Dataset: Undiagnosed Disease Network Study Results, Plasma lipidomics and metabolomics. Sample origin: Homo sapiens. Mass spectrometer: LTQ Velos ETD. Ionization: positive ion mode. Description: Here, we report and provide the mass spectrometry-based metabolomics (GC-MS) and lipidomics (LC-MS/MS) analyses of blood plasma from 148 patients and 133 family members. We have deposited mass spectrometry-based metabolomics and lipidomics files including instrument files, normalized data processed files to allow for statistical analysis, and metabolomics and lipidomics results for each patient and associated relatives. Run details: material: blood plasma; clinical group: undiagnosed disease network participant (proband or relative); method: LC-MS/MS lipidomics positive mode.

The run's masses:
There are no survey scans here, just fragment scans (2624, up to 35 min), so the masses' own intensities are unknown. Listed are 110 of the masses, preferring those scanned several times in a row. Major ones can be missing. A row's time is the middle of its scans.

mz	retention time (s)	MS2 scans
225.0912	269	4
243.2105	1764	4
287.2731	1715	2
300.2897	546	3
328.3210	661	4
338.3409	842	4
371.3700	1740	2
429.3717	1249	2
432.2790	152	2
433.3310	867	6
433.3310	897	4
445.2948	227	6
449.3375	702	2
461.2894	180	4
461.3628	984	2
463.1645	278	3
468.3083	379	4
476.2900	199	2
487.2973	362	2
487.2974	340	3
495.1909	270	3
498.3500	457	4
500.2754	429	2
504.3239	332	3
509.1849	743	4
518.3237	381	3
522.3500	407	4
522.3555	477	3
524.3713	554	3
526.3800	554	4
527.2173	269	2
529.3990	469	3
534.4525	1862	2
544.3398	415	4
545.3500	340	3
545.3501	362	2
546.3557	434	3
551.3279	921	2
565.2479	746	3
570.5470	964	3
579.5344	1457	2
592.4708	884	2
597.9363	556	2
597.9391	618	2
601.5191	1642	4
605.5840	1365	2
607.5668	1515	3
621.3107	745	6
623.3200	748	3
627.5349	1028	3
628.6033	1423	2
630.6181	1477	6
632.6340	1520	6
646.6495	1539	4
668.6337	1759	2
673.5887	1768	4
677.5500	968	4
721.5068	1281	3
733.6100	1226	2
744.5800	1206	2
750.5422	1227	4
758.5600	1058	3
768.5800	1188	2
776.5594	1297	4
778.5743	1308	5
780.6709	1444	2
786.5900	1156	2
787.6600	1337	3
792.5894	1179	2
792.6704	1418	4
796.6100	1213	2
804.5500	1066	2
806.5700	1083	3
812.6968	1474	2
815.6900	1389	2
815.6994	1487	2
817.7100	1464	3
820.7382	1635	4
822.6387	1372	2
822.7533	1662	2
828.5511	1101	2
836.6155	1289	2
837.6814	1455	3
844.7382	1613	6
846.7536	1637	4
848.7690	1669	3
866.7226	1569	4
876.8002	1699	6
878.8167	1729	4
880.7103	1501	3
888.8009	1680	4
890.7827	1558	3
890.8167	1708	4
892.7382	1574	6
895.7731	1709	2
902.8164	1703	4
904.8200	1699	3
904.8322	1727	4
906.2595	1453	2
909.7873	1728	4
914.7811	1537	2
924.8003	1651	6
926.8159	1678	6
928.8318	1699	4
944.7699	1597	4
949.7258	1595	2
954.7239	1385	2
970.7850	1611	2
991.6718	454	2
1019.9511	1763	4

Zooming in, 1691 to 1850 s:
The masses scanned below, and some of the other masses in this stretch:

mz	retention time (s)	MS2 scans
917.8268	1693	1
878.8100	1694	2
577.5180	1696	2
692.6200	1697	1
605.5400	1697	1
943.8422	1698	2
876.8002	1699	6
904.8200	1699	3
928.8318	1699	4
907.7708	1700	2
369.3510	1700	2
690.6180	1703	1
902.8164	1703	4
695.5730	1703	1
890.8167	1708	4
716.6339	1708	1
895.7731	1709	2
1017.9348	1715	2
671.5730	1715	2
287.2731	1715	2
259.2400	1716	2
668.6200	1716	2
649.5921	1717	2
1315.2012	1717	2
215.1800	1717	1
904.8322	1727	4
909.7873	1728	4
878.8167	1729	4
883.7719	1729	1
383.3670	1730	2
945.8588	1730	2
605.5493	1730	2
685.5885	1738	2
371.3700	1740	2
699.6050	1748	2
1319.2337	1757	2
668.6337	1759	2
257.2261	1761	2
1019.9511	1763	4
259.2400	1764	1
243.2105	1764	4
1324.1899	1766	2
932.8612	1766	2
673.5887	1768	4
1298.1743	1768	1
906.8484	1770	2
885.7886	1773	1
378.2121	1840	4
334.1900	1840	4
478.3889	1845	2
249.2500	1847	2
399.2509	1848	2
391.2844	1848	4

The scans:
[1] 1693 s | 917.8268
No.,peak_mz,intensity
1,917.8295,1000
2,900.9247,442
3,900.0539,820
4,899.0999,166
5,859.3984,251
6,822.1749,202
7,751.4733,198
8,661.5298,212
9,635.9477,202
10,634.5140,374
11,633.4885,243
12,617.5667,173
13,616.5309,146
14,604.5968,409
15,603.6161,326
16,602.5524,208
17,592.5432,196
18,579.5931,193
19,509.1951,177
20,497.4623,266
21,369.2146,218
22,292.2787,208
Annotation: Ion formula probably C57H109N2O6+. This ion alone may not settle the call.

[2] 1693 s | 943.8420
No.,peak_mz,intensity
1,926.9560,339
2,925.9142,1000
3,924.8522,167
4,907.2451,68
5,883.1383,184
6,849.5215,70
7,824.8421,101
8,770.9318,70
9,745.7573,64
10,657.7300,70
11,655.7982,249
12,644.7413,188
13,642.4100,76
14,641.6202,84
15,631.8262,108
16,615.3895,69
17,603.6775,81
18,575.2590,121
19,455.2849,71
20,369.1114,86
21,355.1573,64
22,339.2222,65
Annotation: Ion formula probably C59H111N2O6+. This ion alone may not settle the call.

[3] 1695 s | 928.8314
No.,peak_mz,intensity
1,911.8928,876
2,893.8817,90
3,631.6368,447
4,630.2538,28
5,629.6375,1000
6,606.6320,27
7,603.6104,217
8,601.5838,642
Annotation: Ion formula probably C59H110NO6+.

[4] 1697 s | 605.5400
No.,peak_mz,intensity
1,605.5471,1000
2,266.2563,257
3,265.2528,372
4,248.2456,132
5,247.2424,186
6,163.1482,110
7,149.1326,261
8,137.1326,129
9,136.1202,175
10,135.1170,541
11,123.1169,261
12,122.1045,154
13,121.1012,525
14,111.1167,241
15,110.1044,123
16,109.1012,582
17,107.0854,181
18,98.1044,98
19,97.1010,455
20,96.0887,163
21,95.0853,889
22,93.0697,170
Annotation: Candidate ion formulas, none certain: C41H69N2O+, score 0.23. Fragments with one fitting formula: 163.1482 C12H19+, 149.1326 C11H17+, 137.1326 C10H17+, 135.1170 C10H15+, 123.1169 C9H15+, 121.1012 C9H13+, 111.1167 C8H15+, 109.1012 C8H13+, 107.0854 C8H11+, 97.1010 C7H13+, 95.0853 C7H11+, 93.0697 C7H9+.

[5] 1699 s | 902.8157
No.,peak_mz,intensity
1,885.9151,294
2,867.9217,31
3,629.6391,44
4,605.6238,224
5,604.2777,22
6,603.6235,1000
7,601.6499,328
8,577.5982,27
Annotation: Composition C57H108NO6+; not identified further. A better scan would help confirm this.

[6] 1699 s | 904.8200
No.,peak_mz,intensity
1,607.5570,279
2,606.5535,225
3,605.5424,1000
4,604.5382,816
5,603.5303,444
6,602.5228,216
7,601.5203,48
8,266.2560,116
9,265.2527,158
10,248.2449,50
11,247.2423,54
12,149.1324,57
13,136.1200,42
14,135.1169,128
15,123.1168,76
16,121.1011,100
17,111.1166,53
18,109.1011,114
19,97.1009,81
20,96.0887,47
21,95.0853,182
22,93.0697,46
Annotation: Ion formula probably C57H108NO6+. The selected precursor is its M+2 isotope peak.

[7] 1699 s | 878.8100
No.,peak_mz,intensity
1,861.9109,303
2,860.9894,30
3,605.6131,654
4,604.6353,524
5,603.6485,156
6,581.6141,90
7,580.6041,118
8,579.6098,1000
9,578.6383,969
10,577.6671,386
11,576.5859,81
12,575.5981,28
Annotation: Ion formula probably C55H106NO6+. The selected precursor is its M+2 isotope peak.

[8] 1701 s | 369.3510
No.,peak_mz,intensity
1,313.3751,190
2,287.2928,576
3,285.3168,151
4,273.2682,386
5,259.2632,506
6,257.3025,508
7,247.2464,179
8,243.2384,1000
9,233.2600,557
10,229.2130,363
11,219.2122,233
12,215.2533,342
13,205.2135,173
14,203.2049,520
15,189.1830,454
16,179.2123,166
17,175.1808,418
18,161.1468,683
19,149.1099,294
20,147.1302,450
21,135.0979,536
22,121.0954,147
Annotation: Ion formula probably C27H45+. A better scan would help confirm this. Much of the strong signal is not assigned to this ion.

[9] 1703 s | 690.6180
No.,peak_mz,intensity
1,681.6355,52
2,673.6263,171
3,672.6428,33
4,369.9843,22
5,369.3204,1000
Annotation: Ion formula probably C47H80NO2+. A better scan would help confirm this. Much of the strong signal is not assigned to this ion.

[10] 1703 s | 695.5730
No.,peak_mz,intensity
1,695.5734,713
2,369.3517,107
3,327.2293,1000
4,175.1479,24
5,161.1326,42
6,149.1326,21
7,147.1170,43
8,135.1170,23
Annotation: Probably CE 20:4, C47H76O2, as [M+Na]+.
Peaks:
  695.5734: C47H76NaO2+ (precursor)
  369.3517: C27H45+
  327.2293: C20H32NaO2+
  161.1326: C12H17+
  147.1170: C11H15+

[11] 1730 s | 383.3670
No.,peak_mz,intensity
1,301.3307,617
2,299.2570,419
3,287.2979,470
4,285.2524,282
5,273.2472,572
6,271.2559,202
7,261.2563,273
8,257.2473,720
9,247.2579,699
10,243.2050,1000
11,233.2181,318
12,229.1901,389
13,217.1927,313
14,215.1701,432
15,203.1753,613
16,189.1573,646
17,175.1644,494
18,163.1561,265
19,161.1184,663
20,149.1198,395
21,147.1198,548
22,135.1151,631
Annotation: Composition C28H47+; not identified further. A better scan would help confirm this. Much of the strong signal is not assigned to this ion.

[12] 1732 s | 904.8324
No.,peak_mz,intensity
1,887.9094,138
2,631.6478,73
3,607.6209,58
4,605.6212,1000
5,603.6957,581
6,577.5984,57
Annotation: Ion formula probably C57H110NO6+.
Peaks:
  605.6212: C41H81O2+

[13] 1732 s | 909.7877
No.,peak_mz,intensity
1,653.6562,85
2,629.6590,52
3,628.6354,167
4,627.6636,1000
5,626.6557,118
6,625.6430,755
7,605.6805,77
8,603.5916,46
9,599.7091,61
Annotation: Composition C57H106NaO6+; not identified further. A better scan would help confirm this.

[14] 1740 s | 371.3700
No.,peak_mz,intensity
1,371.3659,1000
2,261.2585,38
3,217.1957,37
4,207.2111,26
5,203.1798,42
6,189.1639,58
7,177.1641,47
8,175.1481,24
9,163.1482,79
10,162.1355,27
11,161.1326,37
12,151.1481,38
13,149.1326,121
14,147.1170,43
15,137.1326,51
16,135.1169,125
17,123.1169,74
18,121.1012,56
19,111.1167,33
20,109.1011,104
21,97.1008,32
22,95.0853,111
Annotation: Candidate ion formulas, none certain: C24H51S+, score 0.21. Fragments with one fitting formula: 163.1482 C12H19+, 161.1326 C12H17+, 151.1481 C11H19+, 149.1326 C11H17+, 147.1170 C11H15+, 137.1326 C10H17+, 135.1169 C10H15+, 123.1169 C9H15+, 121.1012 C9H13+, 111.1167 C8H15+, 109.1011 C8H13+, 97.1008 C7H13+, 95.0853 C7H11+.

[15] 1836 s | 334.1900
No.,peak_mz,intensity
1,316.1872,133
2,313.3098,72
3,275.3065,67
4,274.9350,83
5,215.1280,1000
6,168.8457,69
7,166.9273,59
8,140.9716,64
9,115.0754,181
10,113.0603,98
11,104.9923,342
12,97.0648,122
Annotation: Fragments with one fitting formula: 115.0754 C6H11O2+, 113.0603 C6H9O2+, 97.0648 C6H9O+.

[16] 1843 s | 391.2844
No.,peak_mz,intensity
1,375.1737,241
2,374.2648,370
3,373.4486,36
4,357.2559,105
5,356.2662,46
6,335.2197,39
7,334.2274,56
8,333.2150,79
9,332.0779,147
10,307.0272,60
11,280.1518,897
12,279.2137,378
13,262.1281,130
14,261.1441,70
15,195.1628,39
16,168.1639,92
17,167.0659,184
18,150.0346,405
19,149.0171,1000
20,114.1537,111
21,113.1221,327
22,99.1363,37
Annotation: Composition C24H39O4+; not identified further. A better scan would help confirm this. Much of the strong signal is not assigned to this ion.

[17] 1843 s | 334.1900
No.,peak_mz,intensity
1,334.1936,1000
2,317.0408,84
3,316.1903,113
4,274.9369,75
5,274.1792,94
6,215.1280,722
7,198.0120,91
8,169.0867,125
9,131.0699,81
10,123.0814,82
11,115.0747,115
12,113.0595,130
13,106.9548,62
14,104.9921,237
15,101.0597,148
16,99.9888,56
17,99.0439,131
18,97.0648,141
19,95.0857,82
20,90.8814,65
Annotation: Fragments with one fitting formula: 113.0595 C6H9O2+, 101.0597 C5H9O2+, 99.0439 C5H7O2+, 97.0648 C6H9O+, 95.0857 C7H11+.

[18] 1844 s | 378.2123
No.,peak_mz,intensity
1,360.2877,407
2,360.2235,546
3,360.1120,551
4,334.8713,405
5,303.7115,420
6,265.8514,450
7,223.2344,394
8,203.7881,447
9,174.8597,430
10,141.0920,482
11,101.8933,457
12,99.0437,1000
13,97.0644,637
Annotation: Ion formula probably C17H32NO8+. A better scan would help confirm this.

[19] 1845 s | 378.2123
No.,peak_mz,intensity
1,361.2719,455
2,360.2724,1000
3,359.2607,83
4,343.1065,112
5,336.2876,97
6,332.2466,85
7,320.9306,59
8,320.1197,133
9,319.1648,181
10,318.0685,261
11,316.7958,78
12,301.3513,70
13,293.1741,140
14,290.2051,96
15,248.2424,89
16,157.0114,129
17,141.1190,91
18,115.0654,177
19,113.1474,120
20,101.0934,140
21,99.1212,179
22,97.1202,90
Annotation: Ion formula probably C17H32NO8+. A better scan would help confirm this.

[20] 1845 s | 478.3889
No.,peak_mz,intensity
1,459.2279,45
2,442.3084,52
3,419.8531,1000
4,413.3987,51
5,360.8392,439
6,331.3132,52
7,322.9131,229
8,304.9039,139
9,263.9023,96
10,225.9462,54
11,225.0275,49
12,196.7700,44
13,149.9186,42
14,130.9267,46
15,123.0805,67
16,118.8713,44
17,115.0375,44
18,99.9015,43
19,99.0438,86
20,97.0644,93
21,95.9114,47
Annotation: Ion formula probably C29H52NO4+. A better scan would help confirm this. Much of the strong signal is not assigned to this ion.

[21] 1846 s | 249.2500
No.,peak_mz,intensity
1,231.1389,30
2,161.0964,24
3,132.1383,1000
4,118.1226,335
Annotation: No confident match or formula.

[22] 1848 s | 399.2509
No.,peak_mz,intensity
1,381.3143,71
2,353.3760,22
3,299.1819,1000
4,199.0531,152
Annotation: Composition C18H40O7P+; not identified further. A better scan would help confirm this. Much of the strong signal is not assigned to this ion.

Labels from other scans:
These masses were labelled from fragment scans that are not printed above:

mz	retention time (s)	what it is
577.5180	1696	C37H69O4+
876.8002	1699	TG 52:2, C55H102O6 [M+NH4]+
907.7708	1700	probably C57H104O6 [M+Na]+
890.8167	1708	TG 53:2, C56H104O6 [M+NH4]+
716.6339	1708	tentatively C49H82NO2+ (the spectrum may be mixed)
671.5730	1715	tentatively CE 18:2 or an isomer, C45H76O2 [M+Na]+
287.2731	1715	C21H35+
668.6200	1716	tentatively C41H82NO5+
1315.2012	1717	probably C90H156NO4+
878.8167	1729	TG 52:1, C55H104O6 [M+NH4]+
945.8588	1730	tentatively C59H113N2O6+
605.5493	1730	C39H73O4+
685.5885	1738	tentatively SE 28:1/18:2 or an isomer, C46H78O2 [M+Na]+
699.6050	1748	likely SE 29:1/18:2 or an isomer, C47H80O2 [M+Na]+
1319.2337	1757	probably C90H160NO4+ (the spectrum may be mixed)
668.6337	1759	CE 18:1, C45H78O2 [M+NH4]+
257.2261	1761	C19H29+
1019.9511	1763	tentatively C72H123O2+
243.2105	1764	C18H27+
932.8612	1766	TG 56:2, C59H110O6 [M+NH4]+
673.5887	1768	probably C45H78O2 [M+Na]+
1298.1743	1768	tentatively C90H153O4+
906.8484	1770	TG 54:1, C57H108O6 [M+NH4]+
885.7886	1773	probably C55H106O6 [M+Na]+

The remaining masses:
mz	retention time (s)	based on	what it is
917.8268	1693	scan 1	tentatively C57H109N2O6+
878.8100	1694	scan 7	perhaps an isotope peak of C55H106NO6+
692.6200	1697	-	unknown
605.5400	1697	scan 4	unknown
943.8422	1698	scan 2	tentatively C59H111N2O6+
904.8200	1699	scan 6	perhaps an isotope peak of C57H108NO6+
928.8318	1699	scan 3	tentatively C59H110NO6+
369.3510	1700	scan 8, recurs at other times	tentatively C27H45+ (the spectrum may be mixed) (perhaps background, or a peak's tail)
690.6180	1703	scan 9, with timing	probably [M+NH4]+ of the molecule that gives 695.5730 (likely CE 20:4)
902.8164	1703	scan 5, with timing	probably [M+NH4]+ of the molecule that gives 907.7708 (C57H104O6)
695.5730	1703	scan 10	likely CE 20:4, C47H76O2 [M+Na]+
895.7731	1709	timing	probably [M+Na]+ of the molecule that gives 890.8167 (TG 53:2)
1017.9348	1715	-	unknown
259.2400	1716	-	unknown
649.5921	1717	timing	probably [M+H]+ of the molecule that gives 671.5730 (tentatively CE 18:2 or an isomer)
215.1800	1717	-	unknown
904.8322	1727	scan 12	tentatively C57H110NO6+
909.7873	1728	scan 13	probably C57H106NaO6+
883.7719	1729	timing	probably [M+Na]+ of the molecule that gives 878.8167 (TG 52:1)
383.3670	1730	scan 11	probably C28H47+ (the spectrum may be mixed)
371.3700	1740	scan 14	unknown
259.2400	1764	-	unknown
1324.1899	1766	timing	probably [2M+Na]+ of the molecule that gives 673.5887 (C45H78O2)
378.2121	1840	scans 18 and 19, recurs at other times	tentatively C17H32NO8+ (perhaps background, or a peak's tail)
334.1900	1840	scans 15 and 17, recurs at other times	unknown (perhaps background, or a peak's tail)
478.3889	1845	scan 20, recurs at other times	tentatively C29H52NO4+ (the spectrum may be mixed) (perhaps background, or a peak's tail)
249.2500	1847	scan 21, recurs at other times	unknown (perhaps background, or a peak's tail)
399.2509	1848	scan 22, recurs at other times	probably C18H40O7P+ (the spectrum may be mixed) (perhaps background, or a peak's tail)
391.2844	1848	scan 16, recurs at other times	probably C24H39O4+ (the spectrum may be mixed) (perhaps background, or a peak's tail)

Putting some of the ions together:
- At 1700 s, 2 masses probably come from one molecule, C57H104O6: 907.7708 [M+Na]+ and 902.8164 [M+NH4]+.
- At 1703 s, 2 masses probably come from one molecule, likely CE 20:4 (C47H76O2): 695.5730 [M+Na]+ and 690.6180 [M+NH4]+.
- At 1708 s, 2 masses probably come from one molecule, TG 53:2 (C56H104O6): 890.8167 [M+NH4]+ and 895.7731 [M+Na]+.
- At 1715 s, 2 masses probably come from one molecule, tentatively CE 18:2 or an isomer (C45H76O2): 671.5730 [M+Na]+ and 649.5921 [M+H]+.
- At 1729 s, 2 masses probably come from one molecule, TG 52:1 (C55H104O6): 878.8167 [M+NH4]+ and 883.7719 [M+Na]+.
- At 1768 s, 2 masses probably come from one molecule, C45H78O2: 673.5887 [M+Na]+ and 1324.1899 [2M+Na]+.